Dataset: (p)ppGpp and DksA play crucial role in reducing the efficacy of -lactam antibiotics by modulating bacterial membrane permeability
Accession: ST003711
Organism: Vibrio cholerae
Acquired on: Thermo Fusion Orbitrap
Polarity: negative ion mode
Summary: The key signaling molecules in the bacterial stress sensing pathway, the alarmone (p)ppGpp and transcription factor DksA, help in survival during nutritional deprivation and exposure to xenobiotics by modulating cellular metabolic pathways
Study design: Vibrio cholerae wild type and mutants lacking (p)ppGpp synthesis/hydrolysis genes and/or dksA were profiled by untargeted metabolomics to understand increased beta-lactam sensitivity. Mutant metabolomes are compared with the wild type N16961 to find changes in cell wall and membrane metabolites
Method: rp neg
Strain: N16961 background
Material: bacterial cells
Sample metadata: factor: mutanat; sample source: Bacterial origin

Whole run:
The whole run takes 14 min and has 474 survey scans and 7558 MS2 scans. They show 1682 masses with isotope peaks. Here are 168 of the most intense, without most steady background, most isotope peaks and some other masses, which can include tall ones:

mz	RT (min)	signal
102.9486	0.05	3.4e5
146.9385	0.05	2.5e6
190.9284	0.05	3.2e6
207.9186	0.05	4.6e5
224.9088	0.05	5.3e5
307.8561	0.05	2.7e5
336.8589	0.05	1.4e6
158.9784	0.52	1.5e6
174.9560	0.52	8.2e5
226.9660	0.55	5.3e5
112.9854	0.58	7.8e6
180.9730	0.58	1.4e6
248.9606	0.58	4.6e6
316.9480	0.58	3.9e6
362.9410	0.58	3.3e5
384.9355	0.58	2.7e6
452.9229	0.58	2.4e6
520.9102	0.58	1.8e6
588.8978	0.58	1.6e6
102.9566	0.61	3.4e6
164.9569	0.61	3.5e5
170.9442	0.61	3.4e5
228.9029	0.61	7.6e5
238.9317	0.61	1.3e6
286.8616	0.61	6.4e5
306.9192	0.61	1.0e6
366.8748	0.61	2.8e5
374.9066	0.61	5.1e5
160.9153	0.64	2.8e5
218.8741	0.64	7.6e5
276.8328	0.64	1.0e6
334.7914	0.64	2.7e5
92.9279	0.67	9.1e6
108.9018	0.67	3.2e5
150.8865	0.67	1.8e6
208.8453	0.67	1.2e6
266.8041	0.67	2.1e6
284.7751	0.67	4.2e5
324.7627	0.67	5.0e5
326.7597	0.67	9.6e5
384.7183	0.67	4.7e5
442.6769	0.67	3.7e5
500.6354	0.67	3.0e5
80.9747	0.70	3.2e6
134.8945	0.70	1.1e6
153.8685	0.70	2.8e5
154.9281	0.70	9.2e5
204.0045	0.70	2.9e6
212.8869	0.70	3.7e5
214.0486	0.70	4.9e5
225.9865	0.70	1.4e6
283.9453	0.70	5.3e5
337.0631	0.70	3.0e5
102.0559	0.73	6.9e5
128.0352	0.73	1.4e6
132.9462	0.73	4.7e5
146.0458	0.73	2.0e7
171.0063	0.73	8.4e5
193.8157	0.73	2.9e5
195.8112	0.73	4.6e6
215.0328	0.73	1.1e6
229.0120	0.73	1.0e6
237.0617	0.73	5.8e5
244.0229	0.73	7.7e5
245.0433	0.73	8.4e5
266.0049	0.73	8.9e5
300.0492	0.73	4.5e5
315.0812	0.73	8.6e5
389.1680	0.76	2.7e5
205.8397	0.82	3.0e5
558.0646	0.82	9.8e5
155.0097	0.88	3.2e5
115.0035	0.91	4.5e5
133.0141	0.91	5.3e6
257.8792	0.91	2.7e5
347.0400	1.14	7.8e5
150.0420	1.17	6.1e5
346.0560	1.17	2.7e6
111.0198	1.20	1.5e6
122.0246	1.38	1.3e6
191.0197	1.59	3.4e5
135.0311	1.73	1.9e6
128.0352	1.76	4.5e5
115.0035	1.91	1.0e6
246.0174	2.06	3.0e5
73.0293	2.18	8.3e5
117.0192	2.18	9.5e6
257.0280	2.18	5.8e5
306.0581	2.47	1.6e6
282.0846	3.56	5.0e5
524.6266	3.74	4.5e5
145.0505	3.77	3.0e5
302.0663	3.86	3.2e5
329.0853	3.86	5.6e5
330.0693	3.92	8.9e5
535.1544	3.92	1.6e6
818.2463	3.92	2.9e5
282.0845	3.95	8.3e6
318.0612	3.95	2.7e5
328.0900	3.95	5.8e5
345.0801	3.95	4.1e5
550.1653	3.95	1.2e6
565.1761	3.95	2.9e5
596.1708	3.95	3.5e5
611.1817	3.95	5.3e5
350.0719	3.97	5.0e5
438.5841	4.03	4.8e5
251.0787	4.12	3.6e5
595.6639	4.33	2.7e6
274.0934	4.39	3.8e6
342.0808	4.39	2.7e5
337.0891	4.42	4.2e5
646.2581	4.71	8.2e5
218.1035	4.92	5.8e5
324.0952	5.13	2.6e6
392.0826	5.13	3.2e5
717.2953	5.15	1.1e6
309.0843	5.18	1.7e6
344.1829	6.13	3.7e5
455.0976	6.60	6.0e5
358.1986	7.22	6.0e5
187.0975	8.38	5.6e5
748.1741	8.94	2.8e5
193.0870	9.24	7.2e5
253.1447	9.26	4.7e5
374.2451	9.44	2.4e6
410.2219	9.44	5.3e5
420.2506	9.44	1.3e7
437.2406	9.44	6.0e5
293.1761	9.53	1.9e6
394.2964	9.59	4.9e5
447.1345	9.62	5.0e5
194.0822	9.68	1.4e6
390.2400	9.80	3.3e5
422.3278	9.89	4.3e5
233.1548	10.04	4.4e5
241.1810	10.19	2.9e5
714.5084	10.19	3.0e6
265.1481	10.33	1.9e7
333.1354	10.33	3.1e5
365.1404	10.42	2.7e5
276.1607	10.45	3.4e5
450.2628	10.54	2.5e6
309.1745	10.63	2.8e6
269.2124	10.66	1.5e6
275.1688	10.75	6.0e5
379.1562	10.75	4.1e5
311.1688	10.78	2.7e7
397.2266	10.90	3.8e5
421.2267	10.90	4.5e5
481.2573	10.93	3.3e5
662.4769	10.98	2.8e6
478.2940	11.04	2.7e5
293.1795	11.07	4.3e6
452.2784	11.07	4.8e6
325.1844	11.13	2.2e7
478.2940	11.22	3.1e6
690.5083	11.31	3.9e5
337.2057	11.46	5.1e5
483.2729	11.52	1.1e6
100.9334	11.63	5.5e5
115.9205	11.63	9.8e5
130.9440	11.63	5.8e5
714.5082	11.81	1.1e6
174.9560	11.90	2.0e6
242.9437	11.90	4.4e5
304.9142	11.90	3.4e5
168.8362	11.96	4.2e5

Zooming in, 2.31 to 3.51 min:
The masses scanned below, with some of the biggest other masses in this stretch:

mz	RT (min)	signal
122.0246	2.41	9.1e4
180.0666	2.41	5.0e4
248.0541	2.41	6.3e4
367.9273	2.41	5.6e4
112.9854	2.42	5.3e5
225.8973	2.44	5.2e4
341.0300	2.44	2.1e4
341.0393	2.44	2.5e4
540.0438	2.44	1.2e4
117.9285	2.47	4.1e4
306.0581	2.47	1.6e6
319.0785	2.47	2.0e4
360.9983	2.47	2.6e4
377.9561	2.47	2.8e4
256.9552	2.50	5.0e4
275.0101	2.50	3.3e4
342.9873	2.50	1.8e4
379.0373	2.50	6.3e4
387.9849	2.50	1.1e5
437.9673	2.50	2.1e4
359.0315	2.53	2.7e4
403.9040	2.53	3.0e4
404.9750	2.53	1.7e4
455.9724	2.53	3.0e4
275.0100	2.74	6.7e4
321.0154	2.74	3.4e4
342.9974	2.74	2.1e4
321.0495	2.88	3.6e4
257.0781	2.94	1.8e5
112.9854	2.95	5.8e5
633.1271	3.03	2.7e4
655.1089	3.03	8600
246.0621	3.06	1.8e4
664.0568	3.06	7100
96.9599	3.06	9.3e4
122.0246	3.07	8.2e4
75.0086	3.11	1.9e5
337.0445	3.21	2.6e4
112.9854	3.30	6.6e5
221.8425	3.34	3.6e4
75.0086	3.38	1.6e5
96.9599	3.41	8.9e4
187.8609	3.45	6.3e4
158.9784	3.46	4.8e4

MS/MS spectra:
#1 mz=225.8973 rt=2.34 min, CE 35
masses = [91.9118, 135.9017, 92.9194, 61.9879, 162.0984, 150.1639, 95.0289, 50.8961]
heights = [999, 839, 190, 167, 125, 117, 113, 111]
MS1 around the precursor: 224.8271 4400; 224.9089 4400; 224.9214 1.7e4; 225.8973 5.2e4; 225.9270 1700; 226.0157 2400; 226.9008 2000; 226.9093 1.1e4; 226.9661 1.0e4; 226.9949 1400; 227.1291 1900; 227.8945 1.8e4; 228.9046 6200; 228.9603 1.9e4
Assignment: Reads as inorganic or metal-containing ion. Confidence 0.80.

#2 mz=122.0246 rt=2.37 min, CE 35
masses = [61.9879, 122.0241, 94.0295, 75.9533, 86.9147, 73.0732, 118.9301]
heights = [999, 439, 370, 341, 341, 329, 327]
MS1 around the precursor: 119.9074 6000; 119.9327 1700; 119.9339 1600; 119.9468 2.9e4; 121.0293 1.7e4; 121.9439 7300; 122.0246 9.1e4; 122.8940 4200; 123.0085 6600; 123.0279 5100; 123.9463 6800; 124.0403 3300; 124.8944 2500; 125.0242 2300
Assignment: Reads as inorganic or metal-containing ion. Confidence 0.65.

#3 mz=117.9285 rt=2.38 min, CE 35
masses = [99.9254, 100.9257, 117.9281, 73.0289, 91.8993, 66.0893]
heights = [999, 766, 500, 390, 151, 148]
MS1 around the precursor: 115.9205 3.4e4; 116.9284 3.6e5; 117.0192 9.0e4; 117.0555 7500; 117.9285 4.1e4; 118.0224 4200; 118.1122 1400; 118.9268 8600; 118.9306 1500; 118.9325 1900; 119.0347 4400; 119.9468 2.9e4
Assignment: Reads as inorganic or metal-containing ion. Confidence 0.80.

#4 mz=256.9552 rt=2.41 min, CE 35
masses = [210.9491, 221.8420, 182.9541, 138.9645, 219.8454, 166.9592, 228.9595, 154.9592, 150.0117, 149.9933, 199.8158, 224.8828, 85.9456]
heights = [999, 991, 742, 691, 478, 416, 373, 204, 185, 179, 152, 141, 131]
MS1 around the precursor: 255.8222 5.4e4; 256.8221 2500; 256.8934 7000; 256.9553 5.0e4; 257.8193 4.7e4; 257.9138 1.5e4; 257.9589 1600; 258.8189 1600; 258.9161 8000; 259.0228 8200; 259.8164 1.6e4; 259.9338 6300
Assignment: Reads as inorganic or metal-containing ion. Confidence 0.80.

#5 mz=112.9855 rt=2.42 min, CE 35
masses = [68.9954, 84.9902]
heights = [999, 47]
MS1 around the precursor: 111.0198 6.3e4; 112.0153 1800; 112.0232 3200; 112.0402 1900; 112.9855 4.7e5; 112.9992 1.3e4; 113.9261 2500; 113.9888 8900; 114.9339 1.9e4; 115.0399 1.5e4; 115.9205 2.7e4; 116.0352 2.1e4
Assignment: [M-H]- of C2HF3O2; best candidate, uncertain: Trifluoroacetic acid, O=C(O)C(F)(F)F. Confidence 0.69. Class: Carboxylic acids and derivatives.
Peaks:
  68.9954: CF3- loss of CO2
  84.9902: CF3O- loss of CO
Candidates for C2HF3O2 [M-H]-, with the chance of each:
  Trifluoroacetic acid, O=C(O)C(F)(F)F, p=0.69
  none of these, p=0.31

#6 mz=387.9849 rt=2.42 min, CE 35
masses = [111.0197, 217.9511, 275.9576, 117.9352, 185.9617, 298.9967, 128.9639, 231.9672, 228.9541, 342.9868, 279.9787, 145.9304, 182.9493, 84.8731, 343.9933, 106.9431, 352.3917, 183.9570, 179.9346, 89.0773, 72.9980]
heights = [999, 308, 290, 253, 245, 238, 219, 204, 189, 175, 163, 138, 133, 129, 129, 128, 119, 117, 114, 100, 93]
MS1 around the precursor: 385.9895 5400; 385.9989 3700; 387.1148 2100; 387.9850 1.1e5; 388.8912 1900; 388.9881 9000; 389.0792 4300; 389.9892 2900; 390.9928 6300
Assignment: Reads as inorganic or metal-containing ion. Confidence 0.80.

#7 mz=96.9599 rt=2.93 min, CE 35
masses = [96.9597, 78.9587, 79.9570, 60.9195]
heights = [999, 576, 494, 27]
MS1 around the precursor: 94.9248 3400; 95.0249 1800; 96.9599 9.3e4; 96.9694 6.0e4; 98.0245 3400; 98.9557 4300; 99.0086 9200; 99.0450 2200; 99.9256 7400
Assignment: Reads as inorganic or metal-containing ion. This scan alone may not settle the call. Confidence 0.78.

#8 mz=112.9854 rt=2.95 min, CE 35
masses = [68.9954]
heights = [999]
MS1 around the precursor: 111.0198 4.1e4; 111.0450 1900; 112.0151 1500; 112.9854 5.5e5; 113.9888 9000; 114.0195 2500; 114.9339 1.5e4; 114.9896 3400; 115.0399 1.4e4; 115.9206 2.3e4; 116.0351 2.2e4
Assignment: [M-H]- of C2HF3O2, probably Trifluoroacetic acid, O=C(O)C(F)(F)F. This scan alone may not settle the call. Confidence 0.76.
Peaks:
  68.9954: CF3- loss of CO2
Candidates for C2HF3O2 [M-H]-, with the chance of each:
  Trifluoroacetic acid, O=C(O)C(F)(F)F, p=0.76
  none of these, p=0.24

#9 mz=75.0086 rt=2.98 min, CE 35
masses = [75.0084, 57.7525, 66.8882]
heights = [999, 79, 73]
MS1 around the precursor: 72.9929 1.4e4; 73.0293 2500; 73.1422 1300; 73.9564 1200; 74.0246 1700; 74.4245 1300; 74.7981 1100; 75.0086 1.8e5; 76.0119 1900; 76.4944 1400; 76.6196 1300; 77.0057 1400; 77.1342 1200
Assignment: Ion formula C2H3O3-; adduct and structure open. This scan alone may not settle the call.

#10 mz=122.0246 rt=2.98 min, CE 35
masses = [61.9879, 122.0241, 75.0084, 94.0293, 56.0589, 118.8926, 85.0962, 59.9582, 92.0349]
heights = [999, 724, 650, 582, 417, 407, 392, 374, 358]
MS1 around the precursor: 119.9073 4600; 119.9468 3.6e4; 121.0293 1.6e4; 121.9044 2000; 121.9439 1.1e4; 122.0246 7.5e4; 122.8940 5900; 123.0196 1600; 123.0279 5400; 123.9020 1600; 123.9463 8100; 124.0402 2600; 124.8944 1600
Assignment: Best ion formula, uncertain: C6H4NO2-. This scan alone may not settle the call. Some main peaks are unassigned, so the spectrum may be mixed.

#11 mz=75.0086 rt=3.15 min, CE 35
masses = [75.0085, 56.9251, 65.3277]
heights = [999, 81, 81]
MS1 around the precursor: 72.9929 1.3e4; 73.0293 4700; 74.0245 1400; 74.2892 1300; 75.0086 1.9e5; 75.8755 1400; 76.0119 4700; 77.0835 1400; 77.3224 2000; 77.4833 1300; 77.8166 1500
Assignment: Ion formula C2H3O3-; adduct and structure open. This scan alone may not settle the call.

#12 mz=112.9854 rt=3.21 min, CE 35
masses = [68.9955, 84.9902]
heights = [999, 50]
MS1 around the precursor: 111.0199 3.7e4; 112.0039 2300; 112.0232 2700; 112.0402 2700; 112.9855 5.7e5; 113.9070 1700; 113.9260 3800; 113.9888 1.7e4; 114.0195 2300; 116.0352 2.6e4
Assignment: [M-H]- of C2HF3O2; best candidate, uncertain: Trifluoroacetic acid, O=C(O)C(F)(F)F. Confidence 0.51.
Peaks:
  68.9955: CF3- loss of CO2
  84.9902: CF3O- loss of CO
Candidates for C2HF3O2 [M-H]-, with the chance of each:
  Trifluoroacetic acid, O=C(O)C(F)(F)F, p=0.51
  none of these, p=0.49

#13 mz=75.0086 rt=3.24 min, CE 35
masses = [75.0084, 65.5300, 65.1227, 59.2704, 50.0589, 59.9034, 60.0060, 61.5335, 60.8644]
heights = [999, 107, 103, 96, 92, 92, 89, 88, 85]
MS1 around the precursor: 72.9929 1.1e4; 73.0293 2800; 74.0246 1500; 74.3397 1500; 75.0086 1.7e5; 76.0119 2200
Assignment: Ion formula C2H3O3-; adduct and structure open. This scan alone may not settle the call.

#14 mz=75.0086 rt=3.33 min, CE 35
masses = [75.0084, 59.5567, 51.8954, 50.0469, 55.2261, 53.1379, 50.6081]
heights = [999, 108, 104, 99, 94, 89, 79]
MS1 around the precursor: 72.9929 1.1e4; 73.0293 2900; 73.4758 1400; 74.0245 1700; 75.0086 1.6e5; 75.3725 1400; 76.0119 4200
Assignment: Ion formula C2H3O3-; adduct and structure open. This scan alone may not settle the call.

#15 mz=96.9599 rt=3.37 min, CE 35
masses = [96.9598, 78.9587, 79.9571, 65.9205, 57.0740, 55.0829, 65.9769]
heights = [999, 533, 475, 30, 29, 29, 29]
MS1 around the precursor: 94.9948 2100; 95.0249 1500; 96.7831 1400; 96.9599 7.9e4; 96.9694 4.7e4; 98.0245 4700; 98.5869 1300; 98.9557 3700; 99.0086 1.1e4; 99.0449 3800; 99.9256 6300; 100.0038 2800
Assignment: Reads as inorganic or metal-containing ion. This scan alone may not settle the call. Confidence 0.78.

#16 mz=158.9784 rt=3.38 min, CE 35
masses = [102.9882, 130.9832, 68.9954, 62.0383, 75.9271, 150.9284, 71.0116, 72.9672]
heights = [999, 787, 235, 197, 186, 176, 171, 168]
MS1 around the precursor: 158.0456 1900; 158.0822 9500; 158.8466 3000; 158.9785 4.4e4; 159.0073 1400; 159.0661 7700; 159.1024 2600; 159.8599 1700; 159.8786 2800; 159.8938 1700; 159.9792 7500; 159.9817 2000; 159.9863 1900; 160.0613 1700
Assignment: Reads as magnesium adduct ion (MgC3H3O6-). This scan alone may not settle the call. Confidence 0.84.

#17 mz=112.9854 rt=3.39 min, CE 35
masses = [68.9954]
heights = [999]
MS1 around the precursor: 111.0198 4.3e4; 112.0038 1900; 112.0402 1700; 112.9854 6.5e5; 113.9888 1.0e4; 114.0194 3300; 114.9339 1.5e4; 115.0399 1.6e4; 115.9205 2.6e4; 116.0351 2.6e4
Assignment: [M-H]- of C2HF3O2, probably Trifluoroacetic acid, O=C(O)C(F)(F)F. Confidence 0.77. Class: Carboxylic acids and derivatives. This scan alone may not settle the call.
Peaks:
  68.9954: CF3- loss of CO2
Candidates for C2HF3O2 [M-H]-, with the chance of each:
  Trifluoroacetic acid, O=C(O)C(F)(F)F, p=0.77
  none of these, p=0.23

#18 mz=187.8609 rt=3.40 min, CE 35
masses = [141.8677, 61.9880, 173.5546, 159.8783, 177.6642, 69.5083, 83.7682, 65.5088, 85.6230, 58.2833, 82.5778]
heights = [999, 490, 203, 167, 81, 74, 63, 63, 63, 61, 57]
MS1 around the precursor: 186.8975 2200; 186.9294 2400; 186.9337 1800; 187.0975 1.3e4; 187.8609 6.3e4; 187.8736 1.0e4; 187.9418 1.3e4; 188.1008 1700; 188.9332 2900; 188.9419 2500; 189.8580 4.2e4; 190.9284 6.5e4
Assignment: Reads as inorganic or metal-containing ion. This scan alone may not settle the call. Confidence 0.78.

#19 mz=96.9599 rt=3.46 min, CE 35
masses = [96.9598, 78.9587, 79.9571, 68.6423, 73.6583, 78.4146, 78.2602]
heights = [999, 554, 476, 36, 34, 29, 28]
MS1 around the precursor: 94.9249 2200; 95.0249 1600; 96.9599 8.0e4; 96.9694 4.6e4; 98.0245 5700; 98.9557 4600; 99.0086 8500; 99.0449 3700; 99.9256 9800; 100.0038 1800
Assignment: Reads as inorganic or metal-containing ion. This scan alone may not settle the call. Confidence 0.78.

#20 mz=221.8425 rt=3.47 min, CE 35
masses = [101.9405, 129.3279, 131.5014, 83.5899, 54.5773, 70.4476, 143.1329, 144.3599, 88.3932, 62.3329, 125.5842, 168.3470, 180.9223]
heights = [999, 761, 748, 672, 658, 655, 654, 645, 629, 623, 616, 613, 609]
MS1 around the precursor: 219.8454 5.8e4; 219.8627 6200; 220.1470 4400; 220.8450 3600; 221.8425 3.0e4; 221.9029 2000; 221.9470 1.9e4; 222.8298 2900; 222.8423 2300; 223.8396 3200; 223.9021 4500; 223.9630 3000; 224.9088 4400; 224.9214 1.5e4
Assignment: Reads as inorganic or metal-containing ion. This scan alone may not settle the call. Confidence 0.78.

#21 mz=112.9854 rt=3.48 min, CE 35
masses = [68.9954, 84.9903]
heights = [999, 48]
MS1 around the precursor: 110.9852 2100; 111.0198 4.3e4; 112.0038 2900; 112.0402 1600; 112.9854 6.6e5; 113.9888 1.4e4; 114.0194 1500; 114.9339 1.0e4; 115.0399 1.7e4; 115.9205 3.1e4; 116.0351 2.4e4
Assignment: [M-H]- of C2HF3O2, probably Trifluoroacetic acid, O=C(O)C(F)(F)F. Confidence 0.81.
Peaks:
  68.9954: CF3- loss of CO2
  84.9903: CF3O- loss of CO
Candidates for C2HF3O2 [M-H]-, with the chance of each:
  Trifluoroacetic acid, O=C(O)C(F)(F)F, p=0.81
  none of these, p=0.19

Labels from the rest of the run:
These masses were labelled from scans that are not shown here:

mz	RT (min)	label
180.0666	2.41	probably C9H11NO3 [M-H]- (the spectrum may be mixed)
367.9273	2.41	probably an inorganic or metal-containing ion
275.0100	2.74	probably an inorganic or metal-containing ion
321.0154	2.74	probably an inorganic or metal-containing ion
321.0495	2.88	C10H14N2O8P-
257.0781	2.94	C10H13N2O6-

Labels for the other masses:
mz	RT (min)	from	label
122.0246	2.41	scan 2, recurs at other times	probably an inorganic or metal-containing ion (perhaps background, or a peak's tail)
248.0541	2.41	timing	probably [M-H+HCOONa]- of the molecule that gives 180.0666 (C9H11NO3)
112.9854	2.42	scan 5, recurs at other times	tentatively Trifluoroacetic acid, C2HF3O2 [M-H]-, usually a lab contaminant (perhaps background, or a peak's tail)
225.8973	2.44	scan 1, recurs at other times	probably an inorganic or metal-containing ion (perhaps background, or a peak's tail)
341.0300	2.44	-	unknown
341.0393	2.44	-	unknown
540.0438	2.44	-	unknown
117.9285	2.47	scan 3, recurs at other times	probably an inorganic or metal-containing ion (perhaps background, or a peak's tail)
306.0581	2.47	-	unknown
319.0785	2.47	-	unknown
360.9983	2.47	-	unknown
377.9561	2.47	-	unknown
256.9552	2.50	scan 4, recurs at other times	probably an inorganic or metal-containing ion (perhaps background, or a peak's tail)
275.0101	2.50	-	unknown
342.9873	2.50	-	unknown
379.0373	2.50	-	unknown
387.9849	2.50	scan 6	probably an inorganic or metal-containing ion
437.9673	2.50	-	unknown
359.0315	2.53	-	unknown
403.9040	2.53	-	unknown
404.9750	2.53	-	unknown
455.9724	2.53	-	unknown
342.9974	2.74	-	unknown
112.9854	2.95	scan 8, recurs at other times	likely Trifluoroacetic acid, C2HF3O2 [M-H]-, usually a lab contaminant (perhaps background, or a peak's tail)
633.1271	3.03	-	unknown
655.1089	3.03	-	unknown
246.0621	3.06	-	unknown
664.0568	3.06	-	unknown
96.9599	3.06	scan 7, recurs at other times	probably an inorganic or metal-containing ion (perhaps background, or a peak's tail)
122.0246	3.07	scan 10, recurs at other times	tentatively C6H4NO2- (the spectrum may be mixed) (perhaps background, or a peak's tail)
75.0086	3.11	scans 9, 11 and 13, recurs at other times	probably C2H3O3- (perhaps background, or a peak's tail)
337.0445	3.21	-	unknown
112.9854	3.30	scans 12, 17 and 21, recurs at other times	likely Trifluoroacetic acid, C2HF3O2 [M-H]-, usually a lab contaminant (perhaps background, or a peak's tail)
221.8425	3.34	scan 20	probably an inorganic or metal-containing ion
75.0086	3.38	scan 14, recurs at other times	probably C2H3O3- (perhaps background, or a peak's tail)
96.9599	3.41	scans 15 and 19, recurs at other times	probably an inorganic or metal-containing ion (perhaps background, or a peak's tail)
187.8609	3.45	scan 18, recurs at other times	probably an inorganic or metal-containing ion (perhaps background, or a peak's tail)
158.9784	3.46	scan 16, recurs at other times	probably a magnesium adduct ion (perhaps background, or a peak's tail)

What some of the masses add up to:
- At 2.41 min, 2 masses probably come from one molecule, C9H11NO3: 180.0666 [M-H]- and 248.0541 [M-H+HCOONa]-.